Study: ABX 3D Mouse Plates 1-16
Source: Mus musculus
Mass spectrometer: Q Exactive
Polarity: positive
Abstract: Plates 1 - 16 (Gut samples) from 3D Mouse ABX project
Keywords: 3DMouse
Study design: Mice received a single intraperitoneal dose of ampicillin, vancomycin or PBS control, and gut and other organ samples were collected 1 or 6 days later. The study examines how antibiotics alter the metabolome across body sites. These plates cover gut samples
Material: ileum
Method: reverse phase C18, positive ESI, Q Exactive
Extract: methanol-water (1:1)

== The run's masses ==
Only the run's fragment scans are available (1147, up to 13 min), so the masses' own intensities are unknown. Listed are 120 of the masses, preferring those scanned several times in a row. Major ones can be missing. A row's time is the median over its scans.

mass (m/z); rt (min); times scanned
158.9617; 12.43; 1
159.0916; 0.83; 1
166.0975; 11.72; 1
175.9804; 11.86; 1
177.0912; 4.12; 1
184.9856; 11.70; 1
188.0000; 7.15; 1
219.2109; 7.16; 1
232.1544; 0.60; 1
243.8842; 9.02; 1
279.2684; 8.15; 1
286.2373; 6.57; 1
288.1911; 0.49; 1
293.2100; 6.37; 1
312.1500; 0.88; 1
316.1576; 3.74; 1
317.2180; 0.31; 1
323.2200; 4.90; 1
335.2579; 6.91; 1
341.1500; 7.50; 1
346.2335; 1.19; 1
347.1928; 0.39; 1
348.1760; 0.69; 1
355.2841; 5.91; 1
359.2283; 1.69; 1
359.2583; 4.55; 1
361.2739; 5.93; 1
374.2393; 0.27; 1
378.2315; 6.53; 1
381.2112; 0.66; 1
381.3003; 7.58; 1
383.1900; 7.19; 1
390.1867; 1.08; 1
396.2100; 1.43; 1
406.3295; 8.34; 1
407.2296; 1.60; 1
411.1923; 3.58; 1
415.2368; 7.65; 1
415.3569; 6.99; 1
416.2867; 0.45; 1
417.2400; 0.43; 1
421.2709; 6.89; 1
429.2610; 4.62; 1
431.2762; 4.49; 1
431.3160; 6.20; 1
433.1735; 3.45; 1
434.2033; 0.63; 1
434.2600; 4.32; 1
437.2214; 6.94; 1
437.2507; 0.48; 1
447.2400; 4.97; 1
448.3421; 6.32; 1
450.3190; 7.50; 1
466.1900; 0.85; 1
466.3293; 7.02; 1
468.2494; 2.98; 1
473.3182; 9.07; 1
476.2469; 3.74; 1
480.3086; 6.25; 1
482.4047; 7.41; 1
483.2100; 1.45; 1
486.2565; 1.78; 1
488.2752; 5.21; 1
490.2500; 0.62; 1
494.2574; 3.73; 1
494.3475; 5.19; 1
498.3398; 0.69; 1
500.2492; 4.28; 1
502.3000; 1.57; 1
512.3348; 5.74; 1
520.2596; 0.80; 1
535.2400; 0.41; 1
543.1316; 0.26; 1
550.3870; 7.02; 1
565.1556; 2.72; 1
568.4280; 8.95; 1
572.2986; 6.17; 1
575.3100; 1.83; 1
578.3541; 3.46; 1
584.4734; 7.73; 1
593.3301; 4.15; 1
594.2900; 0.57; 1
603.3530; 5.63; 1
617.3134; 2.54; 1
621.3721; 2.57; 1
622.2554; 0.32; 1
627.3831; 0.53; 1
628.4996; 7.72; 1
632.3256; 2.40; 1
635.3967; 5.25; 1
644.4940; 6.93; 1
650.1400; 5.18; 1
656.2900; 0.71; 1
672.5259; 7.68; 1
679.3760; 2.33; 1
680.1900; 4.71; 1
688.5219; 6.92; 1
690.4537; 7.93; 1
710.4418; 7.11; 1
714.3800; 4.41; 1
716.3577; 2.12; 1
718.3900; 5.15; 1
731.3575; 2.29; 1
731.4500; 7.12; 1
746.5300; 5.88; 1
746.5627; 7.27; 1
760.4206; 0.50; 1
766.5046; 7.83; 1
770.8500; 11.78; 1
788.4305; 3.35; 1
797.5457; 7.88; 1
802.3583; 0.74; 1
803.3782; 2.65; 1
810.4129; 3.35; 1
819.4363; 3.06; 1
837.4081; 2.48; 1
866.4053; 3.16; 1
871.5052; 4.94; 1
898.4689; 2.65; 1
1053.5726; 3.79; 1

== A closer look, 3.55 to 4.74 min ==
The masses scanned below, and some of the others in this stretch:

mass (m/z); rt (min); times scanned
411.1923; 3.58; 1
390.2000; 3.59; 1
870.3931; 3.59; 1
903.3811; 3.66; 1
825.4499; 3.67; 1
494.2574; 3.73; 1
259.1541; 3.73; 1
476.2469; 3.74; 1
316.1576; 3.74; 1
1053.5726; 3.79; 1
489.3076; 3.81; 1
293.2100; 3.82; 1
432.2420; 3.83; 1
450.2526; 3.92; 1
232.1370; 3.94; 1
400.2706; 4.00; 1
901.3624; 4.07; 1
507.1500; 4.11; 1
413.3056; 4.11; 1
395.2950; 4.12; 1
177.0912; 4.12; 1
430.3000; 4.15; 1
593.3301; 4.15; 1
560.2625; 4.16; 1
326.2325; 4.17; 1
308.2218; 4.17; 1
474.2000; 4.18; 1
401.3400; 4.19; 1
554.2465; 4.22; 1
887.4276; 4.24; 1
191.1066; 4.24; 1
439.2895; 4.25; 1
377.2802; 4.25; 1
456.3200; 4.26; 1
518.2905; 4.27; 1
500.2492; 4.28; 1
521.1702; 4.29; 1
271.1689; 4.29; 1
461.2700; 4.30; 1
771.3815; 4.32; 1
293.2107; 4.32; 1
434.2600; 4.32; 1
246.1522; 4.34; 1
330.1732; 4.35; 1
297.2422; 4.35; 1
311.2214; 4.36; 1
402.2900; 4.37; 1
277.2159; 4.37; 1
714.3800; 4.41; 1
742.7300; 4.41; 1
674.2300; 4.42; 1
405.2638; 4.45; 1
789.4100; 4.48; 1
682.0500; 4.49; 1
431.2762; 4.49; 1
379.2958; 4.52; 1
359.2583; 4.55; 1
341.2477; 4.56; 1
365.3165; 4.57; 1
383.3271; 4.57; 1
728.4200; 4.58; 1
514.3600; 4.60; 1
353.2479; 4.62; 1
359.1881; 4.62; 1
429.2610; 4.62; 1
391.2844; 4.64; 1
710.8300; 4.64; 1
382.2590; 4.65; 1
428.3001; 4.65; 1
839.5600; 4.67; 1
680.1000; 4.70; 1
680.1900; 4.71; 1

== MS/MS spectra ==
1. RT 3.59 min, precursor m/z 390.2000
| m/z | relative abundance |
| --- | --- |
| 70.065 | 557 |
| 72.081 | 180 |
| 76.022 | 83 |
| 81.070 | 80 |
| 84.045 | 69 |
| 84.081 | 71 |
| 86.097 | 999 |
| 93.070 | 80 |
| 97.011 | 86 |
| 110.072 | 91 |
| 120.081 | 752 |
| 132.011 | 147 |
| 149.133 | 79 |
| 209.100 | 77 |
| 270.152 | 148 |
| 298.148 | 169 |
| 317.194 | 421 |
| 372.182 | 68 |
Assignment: Ion formula probably C18H29N3NaO5+. Another ion of the same compound would help confirm this. Estimated probability 0.51.
Annotated peaks:
  70.065 C4H8N+
  72.081 C4H10N+
  81.070 C6H9+
  84.045 C4H6NO+
  84.081 C5H10N+
  86.097 C5H12N+
  93.070 C7H9+
  110.072 C5H8N3+
  120.081 C8H10N+
  149.133 C11H17+

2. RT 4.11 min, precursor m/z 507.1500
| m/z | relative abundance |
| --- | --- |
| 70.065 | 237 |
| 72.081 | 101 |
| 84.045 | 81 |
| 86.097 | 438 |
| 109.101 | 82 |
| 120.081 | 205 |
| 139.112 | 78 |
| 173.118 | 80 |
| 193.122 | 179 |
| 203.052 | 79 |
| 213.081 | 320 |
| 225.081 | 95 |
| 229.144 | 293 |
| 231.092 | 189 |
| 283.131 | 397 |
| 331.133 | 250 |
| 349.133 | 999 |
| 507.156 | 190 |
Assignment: Small ions: 173.118 C9H17O3+, 139.112 C9H15O+, 120.081 C8H10N+, 109.101 C8H13+, 86.097 C5H12N+, 84.045 C4H6NO+, 72.081 C4H10N+, 70.065 C4H8N+.

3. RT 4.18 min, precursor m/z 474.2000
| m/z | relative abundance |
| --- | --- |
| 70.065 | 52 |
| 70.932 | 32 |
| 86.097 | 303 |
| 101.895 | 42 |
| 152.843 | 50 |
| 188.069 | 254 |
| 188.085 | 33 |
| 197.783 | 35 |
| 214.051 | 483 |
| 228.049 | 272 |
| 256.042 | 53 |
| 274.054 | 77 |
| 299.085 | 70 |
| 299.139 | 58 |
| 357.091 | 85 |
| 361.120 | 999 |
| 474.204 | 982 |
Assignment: Small ions: 86.097 C5H12N+, 70.065 C4H8N+.

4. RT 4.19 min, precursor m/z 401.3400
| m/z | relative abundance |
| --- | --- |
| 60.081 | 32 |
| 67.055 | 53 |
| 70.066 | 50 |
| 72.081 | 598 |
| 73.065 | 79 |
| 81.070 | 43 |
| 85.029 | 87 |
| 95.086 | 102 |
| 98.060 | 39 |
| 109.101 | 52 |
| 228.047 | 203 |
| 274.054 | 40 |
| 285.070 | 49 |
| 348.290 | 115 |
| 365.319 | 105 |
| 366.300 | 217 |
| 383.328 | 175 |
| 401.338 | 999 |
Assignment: Losses from the precursor: 2 H2O to 365.319. Small ions: 109.101 C8H13+, 98.060 C5H8NO+, 95.086 C7H11+, 85.029 C4H5O2+, 81.070 C6H9+, 73.065 C4H9O+, 72.081 C4H10N+, 70.066 C4H8N+, 67.055 C5H7+, 60.081 C3H10N+.

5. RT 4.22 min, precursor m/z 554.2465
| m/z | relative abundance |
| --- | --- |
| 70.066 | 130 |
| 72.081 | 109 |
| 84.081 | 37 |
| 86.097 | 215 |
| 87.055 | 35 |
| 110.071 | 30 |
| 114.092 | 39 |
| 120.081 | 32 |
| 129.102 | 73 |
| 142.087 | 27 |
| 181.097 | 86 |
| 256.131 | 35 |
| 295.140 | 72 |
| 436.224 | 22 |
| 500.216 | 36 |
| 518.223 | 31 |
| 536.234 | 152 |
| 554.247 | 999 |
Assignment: Losses from the precursor: 3 H2O to 500.216. Small ions: 142.087 C7H12NO2+, 129.102 C6H13N2O+, 120.081 C8H10N+, 114.092 C6H12NO+, 110.071 C5H8N3+, 87.055 C3H7N2O+, 86.097 C5H12N+, 84.081 C5H10N+, 72.081 C4H10N+, 70.066 C4H8N+.

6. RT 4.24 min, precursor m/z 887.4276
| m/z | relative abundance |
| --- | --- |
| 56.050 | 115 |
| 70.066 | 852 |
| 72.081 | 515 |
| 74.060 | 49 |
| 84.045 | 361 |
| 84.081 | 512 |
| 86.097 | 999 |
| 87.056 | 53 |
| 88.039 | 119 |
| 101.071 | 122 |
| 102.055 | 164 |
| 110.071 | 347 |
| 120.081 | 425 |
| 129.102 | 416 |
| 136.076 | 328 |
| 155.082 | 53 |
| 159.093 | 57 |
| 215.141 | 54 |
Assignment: Small ions: 155.082 C7H11N2O2+, 136.076 C8H10NO+, 129.102 C6H13N2O+, 120.081 C8H10N+, 110.071 C5H8N3+, 102.055 C4H8NO2+, 101.071 C4H9N2O+, 88.039 C3H6NO2+, 87.056 C3H7N2O+, 86.097 C5H12N+, 84.081 C5H10N+, 84.045 C4H6NO+, 72.081 C4H10N+, 70.066 C4H8N+, 56.050 C3H6N+.

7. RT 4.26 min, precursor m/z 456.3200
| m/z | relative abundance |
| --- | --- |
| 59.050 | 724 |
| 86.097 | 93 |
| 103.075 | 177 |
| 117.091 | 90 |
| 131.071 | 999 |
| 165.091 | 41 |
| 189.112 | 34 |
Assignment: Small ions: 131.071 C6H11O3+, 117.091 C6H13O2+, 103.075 C5H11O2+, 86.097 C5H12N+, 59.050 C3H7O+.

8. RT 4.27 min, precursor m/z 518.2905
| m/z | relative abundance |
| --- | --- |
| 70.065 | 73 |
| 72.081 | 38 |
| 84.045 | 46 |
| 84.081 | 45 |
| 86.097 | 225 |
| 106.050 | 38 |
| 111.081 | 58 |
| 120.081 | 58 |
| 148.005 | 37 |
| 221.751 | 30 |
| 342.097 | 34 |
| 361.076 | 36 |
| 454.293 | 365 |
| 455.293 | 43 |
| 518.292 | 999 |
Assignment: Small ions: 120.081 C8H10N+, 111.081 C7H11O+, 106.050 C3H8NO3+, 86.097 C5H12N+, 84.081 C5H10N+, 84.045 C4H6NO+, 72.081 C4H10N+, 70.065 C4H8N+.

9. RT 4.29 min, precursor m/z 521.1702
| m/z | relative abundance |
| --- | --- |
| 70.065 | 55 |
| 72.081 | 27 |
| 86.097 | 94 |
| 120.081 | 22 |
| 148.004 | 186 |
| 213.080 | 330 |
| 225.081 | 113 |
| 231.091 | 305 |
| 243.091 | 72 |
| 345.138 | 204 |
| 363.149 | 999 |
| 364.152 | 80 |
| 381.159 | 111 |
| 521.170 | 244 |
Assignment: Losses from the precursor: C6H8O6 to 345.138. Small ions: 86.097 C5H12N+, 70.065 C4H8N+.

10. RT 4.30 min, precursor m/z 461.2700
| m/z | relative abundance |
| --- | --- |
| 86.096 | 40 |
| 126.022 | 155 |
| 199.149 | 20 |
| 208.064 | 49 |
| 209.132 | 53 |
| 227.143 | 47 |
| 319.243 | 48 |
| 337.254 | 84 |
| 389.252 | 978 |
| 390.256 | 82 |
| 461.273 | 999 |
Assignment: Ion formula probably C21H42NaO9+. This scan alone may not settle the call. Estimated probability 0.59.
Candidates for C21H42O9 [M+Na]+, with the chance of each:
  CCCCCCOCCOCCOCCOCCOCCOCCOCCC(=O)O, p=0.21
  CC(O)COC(C)COC(C)COC(C)COC(C)COC(C)COCCC(=O)O, p=0.09
  something else, p=0.70
Annotated peaks:
  209.132 C16H17+
  227.143 C16H19O+
  389.252 C18H38NaO7+ loss of C3H4O2
  461.273 precursor

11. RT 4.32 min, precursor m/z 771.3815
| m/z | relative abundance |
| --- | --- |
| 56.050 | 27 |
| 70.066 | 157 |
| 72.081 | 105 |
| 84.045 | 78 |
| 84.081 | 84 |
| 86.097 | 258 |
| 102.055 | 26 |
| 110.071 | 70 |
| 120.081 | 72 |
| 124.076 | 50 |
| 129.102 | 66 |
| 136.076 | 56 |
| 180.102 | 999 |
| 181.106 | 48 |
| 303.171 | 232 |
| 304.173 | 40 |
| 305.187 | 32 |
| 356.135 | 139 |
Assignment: Small ions: 136.076 C8H10NO+, 129.102 C6H13N2O+, 120.081 C8H10N+, 110.071 C5H8N3+, 86.097 C5H12N+, 84.081 C5H10N+, 84.045 C4H6NO+, 72.081 C4H10N+, 70.066 C4H8N+.

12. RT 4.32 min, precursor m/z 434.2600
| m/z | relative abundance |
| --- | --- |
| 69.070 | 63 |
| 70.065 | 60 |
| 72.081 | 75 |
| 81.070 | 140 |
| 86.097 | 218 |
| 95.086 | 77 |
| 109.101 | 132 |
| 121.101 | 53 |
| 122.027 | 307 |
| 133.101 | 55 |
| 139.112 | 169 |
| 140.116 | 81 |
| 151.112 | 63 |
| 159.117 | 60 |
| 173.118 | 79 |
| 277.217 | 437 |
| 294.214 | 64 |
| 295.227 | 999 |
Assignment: Small ions: 173.118 C9H17O3+, 159.117 C12H15+, 151.112 C10H15O+, 139.112 C9H15O+, 133.101 C10H13+, 121.101 C9H13+, 109.101 C8H13+, 95.086 C7H11+, 86.097 C5H12N+, 81.070 C6H9+, 72.081 C4H10N+, 70.065 C4H8N+, 69.070 C5H9+.

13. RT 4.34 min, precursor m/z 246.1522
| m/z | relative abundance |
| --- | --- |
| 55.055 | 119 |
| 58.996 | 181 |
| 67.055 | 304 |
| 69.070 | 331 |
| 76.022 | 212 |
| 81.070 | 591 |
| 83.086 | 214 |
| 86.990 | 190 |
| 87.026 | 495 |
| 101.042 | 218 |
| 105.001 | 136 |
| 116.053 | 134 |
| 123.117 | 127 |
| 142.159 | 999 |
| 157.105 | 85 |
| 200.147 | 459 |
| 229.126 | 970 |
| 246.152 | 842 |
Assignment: [M+H]+ of C12H23NO2S, probably 2-octyl-1,3-thiazolidine-4-carboxylic acid, CCCCCCCCC1NC(C(=O)O)CS1. Estimated probability 0.70. Likely class: Carboxylic acids and derivatives.
Candidates for C12H23NO2S [M+H]+, with the chance of each:
  2-octyl-1,3-thiazolidine-4-carboxylic acid, CCCCCCCCC1NC(C(=O)O)CS1, p=0.70
  something else, p=0.30
Annotated peaks:
  55.055 C4H7+
  58.996 C2H3S+
  67.055 C5H7+
  69.070 C5H9+
  76.022 C2H6NS+
  81.070 C6H9+
  83.086 C6H11+
  86.990 C3H3OS+
  87.026 C4H7S+
  101.042 C5H9S+
  105.001 C3H5O2S+
  116.053 C5H10NS+
  123.117 C9H15+
  142.159 C9H20N+
  157.105 C9H17S+ loss of C3H7NO2
  200.147 C11H22NS+ loss of CH2O2
  229.126 C12H21O2S+ loss of NH3
  246.152 precursor

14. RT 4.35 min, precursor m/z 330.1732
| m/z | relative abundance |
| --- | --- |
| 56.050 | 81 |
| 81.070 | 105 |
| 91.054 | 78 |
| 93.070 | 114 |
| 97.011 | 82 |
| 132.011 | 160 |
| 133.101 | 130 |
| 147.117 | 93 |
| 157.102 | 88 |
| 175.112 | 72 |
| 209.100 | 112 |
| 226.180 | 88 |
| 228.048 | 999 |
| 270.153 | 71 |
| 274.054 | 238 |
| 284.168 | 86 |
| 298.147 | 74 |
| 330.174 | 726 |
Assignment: Ion formula probably C16H28NO4S+.

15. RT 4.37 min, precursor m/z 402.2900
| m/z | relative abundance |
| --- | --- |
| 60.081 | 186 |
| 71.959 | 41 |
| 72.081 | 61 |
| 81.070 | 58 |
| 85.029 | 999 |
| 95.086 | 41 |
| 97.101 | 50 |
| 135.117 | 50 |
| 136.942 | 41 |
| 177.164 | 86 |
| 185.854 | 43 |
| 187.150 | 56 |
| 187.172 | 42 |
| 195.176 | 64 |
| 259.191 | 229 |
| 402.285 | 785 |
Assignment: Small ions: 135.117 C10H15+, 85.029 C4H5O2+, 81.070 C6H9+, 72.081 C4H10N+, 60.081 C3H10N+.

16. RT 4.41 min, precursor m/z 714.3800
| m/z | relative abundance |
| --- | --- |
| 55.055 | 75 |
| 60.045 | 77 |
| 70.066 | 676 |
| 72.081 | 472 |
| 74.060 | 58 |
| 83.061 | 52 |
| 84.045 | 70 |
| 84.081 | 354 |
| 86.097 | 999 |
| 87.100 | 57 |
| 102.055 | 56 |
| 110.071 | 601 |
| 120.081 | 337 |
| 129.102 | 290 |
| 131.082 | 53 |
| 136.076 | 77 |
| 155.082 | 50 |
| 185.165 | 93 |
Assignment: Small ions: 155.082 C7H11N2O2+, 136.076 C8H10NO+, 131.082 C5H11N2O2+, 129.102 C6H13N2O+, 120.081 C8H10N+, 110.071 C5H8N3+, 102.055 C4H8NO2+, 86.097 C5H12N+, 84.081 C5H10N+, 84.045 C4H6NO+, 83.061 C4H7N2+, 74.060 C3H8NO+, 72.081 C4H10N+, 70.066 C4H8N+, 60.045 C2H6NO+, 55.055 C4H7+.

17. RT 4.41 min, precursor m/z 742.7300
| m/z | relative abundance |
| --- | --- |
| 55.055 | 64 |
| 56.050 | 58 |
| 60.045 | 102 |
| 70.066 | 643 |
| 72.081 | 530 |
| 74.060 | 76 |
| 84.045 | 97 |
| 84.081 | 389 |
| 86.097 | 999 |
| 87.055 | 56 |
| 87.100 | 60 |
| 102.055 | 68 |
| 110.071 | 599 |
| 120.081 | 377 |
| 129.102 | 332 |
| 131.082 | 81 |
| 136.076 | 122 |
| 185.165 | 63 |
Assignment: Small ions: 136.076 C8H10NO+, 131.082 C5H11N2O2+, 129.102 C6H13N2O+, 120.081 C8H10N+, 110.071 C5H8N3+, 102.055 C4H8NO2+, 87.055 C3H7N2O+, 86.097 C5H12N+, 84.081 C5H10N+, 84.045 C4H6NO+, 74.060 C3H8NO+, 72.081 C4H10N+, 70.066 C4H8N+, 60.045 C2H6NO+, 56.050 C3H6N+, 55.055 C4H7+.

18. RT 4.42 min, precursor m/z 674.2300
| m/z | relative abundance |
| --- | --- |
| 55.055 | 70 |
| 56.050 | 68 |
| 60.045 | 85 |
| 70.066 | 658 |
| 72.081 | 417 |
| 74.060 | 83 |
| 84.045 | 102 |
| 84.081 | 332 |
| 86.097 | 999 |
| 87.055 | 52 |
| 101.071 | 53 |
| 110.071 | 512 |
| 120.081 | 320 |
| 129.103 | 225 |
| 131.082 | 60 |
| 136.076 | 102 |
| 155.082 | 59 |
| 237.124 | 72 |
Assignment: Small ions: 155.082 C7H11N2O2+, 136.076 C8H10NO+, 131.082 C5H11N2O2+, 129.103 C6H13N2O+, 120.081 C8H10N+, 110.071 C5H8N3+, 101.071 C4H9N2O+, 87.055 C3H7N2O+, 86.097 C5H12N+, 84.081 C5H10N+, 84.045 C4H6NO+, 74.060 C3H8NO+, 72.081 C4H10N+, 70.066 C4H8N+, 60.045 C2H6NO+, 56.050 C3H6N+, 55.055 C4H7+.

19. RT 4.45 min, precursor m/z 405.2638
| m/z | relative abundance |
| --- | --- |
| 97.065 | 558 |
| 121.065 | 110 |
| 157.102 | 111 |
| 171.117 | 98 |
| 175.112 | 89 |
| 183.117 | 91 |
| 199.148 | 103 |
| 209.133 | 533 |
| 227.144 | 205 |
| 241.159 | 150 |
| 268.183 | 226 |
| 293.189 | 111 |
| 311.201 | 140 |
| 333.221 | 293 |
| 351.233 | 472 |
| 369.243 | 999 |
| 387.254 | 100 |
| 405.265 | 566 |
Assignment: Tentatively 7alpha,12alpha-dihydroxy-3-oxochol-4-en-24-oate, CC(CCC(=O)O)C1CCC2C3C(O)CC4=CC(=O)CCC4(C)C3CC(O)C12C or a related isomer (C24H36O5, [M+H]+). Estimated probability 0.51. Likely class: Steroids and steroid derivatives.
Candidates for C24H36O5 [M+H]+, with the chance of each:
  7alpha,12alpha-dihydroxy-3-oxochol-4-en-24-oate, CC(CCC(=O)O)C1CCC2C3C(O)CC4=CC(=O)CCC4(C)C3CC(O)C12C, p=0.36
  3alpha,12alpha-Dihydroxy-6-oxo-5beta-chol-7-en-24-oic Acid, CC(CCC(=O)O)C1CCC2C3=CC(=O)C4CC(O)CCC4(C)C3CC(O)C21C, p=0.12
  something else, p=0.52
Annotated peaks:
  97.065 C6H9O+
  121.065 C8H9O+
  157.102 C12H13+
  171.117 C13H15+
  175.112 C12H15O+
  183.117 C14H15+
  199.148 C15H19+
  209.133 C16H17+
  227.144 C16H19O+
  241.159 C17H21O+
  268.183 C19H24O+•
  311.201 C21H27O2+
  333.221 C24H29O+
  351.233 C24H31O2+ loss of 3 H2O
  369.243 C24H33O3+ loss of 2 H2O
  387.254 C24H35O4+ loss of H2O
  405.265 precursor

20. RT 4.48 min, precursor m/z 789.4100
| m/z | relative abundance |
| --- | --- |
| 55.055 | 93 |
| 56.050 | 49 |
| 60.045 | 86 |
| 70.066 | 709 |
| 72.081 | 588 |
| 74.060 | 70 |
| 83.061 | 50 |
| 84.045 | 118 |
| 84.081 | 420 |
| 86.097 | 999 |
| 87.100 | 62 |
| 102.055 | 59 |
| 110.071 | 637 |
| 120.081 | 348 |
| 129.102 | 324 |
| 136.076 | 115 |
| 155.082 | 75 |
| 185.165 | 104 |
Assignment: Small ions: 155.082 C7H11N2O2+, 136.076 C8H10NO+, 129.102 C6H13N2O+, 120.081 C8H10N+, 110.071 C5H8N3+, 102.055 C4H8NO2+, 86.097 C5H12N+, 84.081 C5H10N+, 84.045 C4H6NO+, 83.061 C4H7N2+, 74.060 C3H8NO+, 72.081 C4H10N+, 70.066 C4H8N+, 60.045 C2H6NO+, 55.055 C4H7+.

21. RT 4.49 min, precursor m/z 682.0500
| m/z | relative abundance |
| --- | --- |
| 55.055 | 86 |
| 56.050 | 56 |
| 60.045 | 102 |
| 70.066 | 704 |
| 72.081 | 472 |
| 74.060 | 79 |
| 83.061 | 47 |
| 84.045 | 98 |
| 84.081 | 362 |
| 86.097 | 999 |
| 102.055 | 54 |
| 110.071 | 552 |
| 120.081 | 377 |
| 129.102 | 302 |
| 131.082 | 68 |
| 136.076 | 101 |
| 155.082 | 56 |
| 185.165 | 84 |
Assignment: Small ions: 155.082 C7H11N2O2+, 136.076 C8H10NO+, 131.082 C5H11N2O2+, 129.102 C6H13N2O+, 120.081 C8H10N+, 110.071 C5H8N3+, 102.055 C4H8NO2+, 86.097 C5H12N+, 84.081 C5H10N+, 84.045 C4H6NO+, 74.060 C3H8NO+, 72.081 C4H10N+, 70.066 C4H8N+, 60.045 C2H6NO+, 56.050 C3H6N+, 55.055 C4H7+.

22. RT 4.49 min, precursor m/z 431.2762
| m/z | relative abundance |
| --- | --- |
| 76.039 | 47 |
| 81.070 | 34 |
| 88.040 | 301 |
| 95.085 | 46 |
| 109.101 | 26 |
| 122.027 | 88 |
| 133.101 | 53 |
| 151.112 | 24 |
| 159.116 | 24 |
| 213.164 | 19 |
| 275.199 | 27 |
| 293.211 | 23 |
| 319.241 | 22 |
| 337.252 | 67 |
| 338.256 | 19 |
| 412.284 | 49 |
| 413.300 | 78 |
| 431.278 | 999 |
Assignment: Ion formula C24H40NaO5+; adduct and structure open. This scan alone may not settle the call.

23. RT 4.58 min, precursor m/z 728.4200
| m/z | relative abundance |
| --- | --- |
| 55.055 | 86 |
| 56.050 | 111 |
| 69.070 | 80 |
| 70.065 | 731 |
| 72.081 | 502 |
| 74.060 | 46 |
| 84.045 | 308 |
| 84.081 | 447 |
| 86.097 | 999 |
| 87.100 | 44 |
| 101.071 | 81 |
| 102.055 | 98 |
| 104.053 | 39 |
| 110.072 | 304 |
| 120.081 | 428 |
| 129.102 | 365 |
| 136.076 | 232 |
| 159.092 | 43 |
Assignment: Ion formula probably C33H58N7O11+. Estimated probability 0.58.
Annotated peaks:
  55.055 C4H7+
  56.050 C3H6N+
  69.070 C5H9+
  70.065 C4H8N+
  72.081 C4H10N+
  74.060 C3H8NO+
  84.045 C4H6NO+
  84.081 C5H10N+
  86.097 C5H12N+
  101.071 C4H9N2O+
  102.055 C4H8NO2+
  110.072 C5H8N3+
  120.081 C8H10N+
  129.102 C6H13N2O+
  136.076 C8H10NO+
  159.092 C10H11N2+

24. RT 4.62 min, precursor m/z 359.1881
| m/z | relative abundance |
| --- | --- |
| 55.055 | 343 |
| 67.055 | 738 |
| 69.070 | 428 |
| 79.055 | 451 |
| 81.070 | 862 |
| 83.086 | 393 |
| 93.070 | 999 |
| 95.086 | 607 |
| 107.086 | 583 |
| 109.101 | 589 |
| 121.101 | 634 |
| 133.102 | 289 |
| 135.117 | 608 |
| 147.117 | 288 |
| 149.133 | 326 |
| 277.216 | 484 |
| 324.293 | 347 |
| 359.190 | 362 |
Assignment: Small ions: 149.133 C11H17+, 147.117 C11H15+, 135.117 C10H15+, 133.102 C10H13+, 121.101 C9H13+, 109.101 C8H13+, 107.086 C8H11+, 95.086 C7H11+, 93.070 C7H9+, 83.086 C6H11+, 81.070 C6H9+, 79.055 C6H7+, 69.070 C5H9+, 67.055 C5H7+, 55.055 C4H7+. Formula candidates: C21H28ClN2O+ 0.08.

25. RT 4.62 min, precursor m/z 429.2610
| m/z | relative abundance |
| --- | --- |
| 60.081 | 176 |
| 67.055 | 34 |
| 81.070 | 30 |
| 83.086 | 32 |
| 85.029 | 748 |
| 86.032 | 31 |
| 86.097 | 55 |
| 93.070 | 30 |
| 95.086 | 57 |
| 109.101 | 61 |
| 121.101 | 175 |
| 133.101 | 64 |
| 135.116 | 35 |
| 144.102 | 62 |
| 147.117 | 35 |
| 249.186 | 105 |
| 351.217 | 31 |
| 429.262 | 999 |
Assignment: Ion formula probably C24H38NaO5+. This scan alone may not settle the call. Estimated probability 0.68.
Annotated peaks:
  67.055 C5H7+
  83.086 C6H11+
  85.029 C4H5O2+
  93.070 C7H9+
  95.086 C7H11+
  109.101 C8H13+
  121.101 C9H13+
  133.101 C10H13+
  135.116 C10H15+
  147.117 C11H15+
  249.186 C16H25O2+
  351.217 C20H31O5+ loss of C4H7Na
  429.262 precursor

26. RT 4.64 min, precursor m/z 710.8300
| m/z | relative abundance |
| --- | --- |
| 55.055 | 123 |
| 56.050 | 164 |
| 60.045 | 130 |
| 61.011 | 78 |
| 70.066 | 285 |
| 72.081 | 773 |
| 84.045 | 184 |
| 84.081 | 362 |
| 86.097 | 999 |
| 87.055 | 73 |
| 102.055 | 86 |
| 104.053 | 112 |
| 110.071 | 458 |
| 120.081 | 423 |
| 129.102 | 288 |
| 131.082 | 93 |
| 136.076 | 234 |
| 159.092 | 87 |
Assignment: Small ions: 159.092 C10H11N2+, 136.076 C8H10NO+, 131.082 C5H11N2O2+, 129.102 C6H13N2O+, 120.081 C8H10N+, 110.071 C5H8N3+, 102.055 C4H8NO2+, 87.055 C3H7N2O+, 86.097 C5H12N+, 84.081 C5H10N+, 84.045 C4H6NO+, 72.081 C4H10N+, 70.066 C4H8N+, 60.045 C2H6NO+, 56.050 C3H6N+, 55.055 C4H7+.

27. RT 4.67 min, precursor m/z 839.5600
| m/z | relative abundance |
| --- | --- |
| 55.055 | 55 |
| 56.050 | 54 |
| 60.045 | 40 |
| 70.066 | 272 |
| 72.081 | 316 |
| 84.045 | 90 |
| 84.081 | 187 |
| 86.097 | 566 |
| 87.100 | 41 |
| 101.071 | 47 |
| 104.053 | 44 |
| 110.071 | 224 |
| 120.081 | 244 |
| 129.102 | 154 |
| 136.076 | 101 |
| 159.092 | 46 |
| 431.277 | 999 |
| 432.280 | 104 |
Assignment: Small ions: 136.076 C8H10NO+, 129.102 C6H13N2O+, 120.081 C8H10N+, 110.071 C5H8N3+, 86.097 C5H12N+, 84.081 C5H10N+, 84.045 C4H6NO+, 72.081 C4H10N+, 70.066 C4H8N+, 56.050 C3H6N+, 55.055 C4H7+.

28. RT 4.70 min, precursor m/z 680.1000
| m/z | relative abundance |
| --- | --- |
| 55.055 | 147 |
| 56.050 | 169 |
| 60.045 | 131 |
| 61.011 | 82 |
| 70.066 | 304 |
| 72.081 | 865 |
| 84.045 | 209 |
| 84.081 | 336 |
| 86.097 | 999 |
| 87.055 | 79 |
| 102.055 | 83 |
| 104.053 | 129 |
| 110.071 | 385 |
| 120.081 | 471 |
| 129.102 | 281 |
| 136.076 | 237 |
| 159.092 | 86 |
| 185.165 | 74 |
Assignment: Small ions: 159.092 C10H11N2+, 136.076 C8H10NO+, 129.102 C6H13N2O+, 120.081 C8H10N+, 110.071 C5H8N3+, 102.055 C4H8NO2+, 87.055 C3H7N2O+, 86.097 C5H12N+, 84.081 C5H10N+, 84.045 C4H6NO+, 72.081 C4H10N+, 70.066 C4H8N+, 60.045 C2H6NO+, 56.050 C3H6N+, 55.055 C4H7+. Formula candidates: C20H31N3O19PS+ 0.15.

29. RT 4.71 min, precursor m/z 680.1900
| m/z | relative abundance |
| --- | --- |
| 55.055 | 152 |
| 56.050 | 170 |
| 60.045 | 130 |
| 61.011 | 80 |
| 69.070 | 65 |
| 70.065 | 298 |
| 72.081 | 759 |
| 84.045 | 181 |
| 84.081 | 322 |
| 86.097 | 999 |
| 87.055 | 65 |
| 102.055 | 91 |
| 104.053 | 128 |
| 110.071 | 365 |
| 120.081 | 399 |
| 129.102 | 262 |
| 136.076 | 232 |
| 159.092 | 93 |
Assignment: Small ions: 159.092 C10H11N2+, 136.076 C8H10NO+, 129.102 C6H13N2O+, 120.081 C8H10N+, 110.071 C5H8N3+, 102.055 C4H8NO2+, 87.055 C3H7N2O+, 86.097 C5H12N+, 84.081 C5H10N+, 84.045 C4H6NO+, 72.081 C4H10N+, 70.065 C4H8N+, 69.070 C5H9+, 60.045 C2H6NO+, 56.050 C3H6N+, 55.055 C4H7+.

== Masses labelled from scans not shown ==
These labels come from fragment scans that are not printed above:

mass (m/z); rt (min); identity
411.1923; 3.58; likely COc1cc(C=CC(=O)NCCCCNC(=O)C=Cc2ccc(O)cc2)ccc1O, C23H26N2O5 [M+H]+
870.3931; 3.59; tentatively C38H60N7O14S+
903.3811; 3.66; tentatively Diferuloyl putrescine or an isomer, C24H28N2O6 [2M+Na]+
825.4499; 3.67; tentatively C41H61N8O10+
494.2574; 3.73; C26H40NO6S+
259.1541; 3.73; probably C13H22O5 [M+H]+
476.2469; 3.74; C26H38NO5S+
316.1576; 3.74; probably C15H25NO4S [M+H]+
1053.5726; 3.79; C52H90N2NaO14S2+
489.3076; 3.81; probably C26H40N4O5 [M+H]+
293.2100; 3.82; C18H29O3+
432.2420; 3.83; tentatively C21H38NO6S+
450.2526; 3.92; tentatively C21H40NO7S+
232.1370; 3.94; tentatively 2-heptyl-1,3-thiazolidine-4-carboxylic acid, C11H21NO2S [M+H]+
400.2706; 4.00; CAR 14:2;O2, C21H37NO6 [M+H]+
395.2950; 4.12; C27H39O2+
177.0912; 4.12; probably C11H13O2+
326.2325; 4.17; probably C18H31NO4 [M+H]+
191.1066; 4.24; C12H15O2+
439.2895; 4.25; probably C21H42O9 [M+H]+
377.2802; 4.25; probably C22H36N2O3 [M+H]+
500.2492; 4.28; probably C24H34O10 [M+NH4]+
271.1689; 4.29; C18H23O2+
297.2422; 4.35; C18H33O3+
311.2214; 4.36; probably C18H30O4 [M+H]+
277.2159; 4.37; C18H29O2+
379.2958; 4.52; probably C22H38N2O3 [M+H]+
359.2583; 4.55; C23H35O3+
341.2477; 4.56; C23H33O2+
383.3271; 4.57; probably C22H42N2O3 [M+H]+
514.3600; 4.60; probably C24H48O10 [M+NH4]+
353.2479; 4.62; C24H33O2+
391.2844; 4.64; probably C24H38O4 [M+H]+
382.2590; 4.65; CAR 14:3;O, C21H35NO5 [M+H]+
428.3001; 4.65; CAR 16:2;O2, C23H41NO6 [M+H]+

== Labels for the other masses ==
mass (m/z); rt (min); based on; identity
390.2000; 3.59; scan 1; tentatively C18H29N3NaO5+
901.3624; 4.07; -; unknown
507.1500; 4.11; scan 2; unknown
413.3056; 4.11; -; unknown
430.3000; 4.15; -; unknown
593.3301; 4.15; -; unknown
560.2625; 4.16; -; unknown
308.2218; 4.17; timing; probably [M+H-H2O]+ of the molecule that gives 326.2325 (C18H31NO4)
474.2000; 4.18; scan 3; unknown
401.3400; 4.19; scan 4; unknown
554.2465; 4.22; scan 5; unknown
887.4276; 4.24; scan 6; unknown
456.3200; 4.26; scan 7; unknown
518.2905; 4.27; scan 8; unknown
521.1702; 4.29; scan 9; unknown
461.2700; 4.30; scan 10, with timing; probably [M+Na]+ of the molecule that gives 439.2895 (C21H42O9)
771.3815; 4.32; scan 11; unknown
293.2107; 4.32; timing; probably [M+H-H2O]+ of the molecule that gives 311.2214 (C18H30O4)
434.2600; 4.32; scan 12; unknown
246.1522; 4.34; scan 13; likely 2-octyl-1,3-thiazolidine-4-carboxylic acid, C12H23NO2S [M+H]+
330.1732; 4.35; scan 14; tentatively C16H28NO4S+
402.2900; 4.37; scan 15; unknown
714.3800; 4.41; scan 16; unknown
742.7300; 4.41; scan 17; unknown
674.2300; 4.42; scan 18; unknown
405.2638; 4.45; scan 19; tentatively 7alpha,12alpha-dihydroxy-3-oxochol-4-en-24-oate or an isomer, C24H36O5 [M+H]+
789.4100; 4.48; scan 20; unknown
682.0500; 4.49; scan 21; unknown
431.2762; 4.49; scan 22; probably C24H40NaO5+
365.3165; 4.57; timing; probably [M+H-H2O]+ of the molecule that gives 383.3271 (C22H42N2O3)
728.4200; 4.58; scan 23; tentatively C33H58N7O11+
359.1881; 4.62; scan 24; unknown
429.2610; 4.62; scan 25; tentatively C24H38NaO5+
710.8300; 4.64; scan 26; unknown
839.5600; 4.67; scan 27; unknown
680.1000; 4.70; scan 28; unknown
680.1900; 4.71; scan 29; unknown

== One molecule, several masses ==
- At 4.17 min, 2 masses probably come from one molecule, C18H31NO4: 326.2325 [M+H]+ and 308.2218 [M+H-H2O]+.
- At 4.25 min, 2 masses probably come from one molecule, C21H42O9: 439.2895 [M+H]+ and 461.2700 [M+Na]+.
- At 4.36 min, 2 masses probably come from one molecule, C18H30O4: 311.2214 [M+H]+ and 293.2107 [M+H-H2O]+.
- At 4.57 min, 2 masses probably come from one molecule, C22H42N2O3: 383.3271 [M+H]+ and 365.3165 [M+H-H2O]+.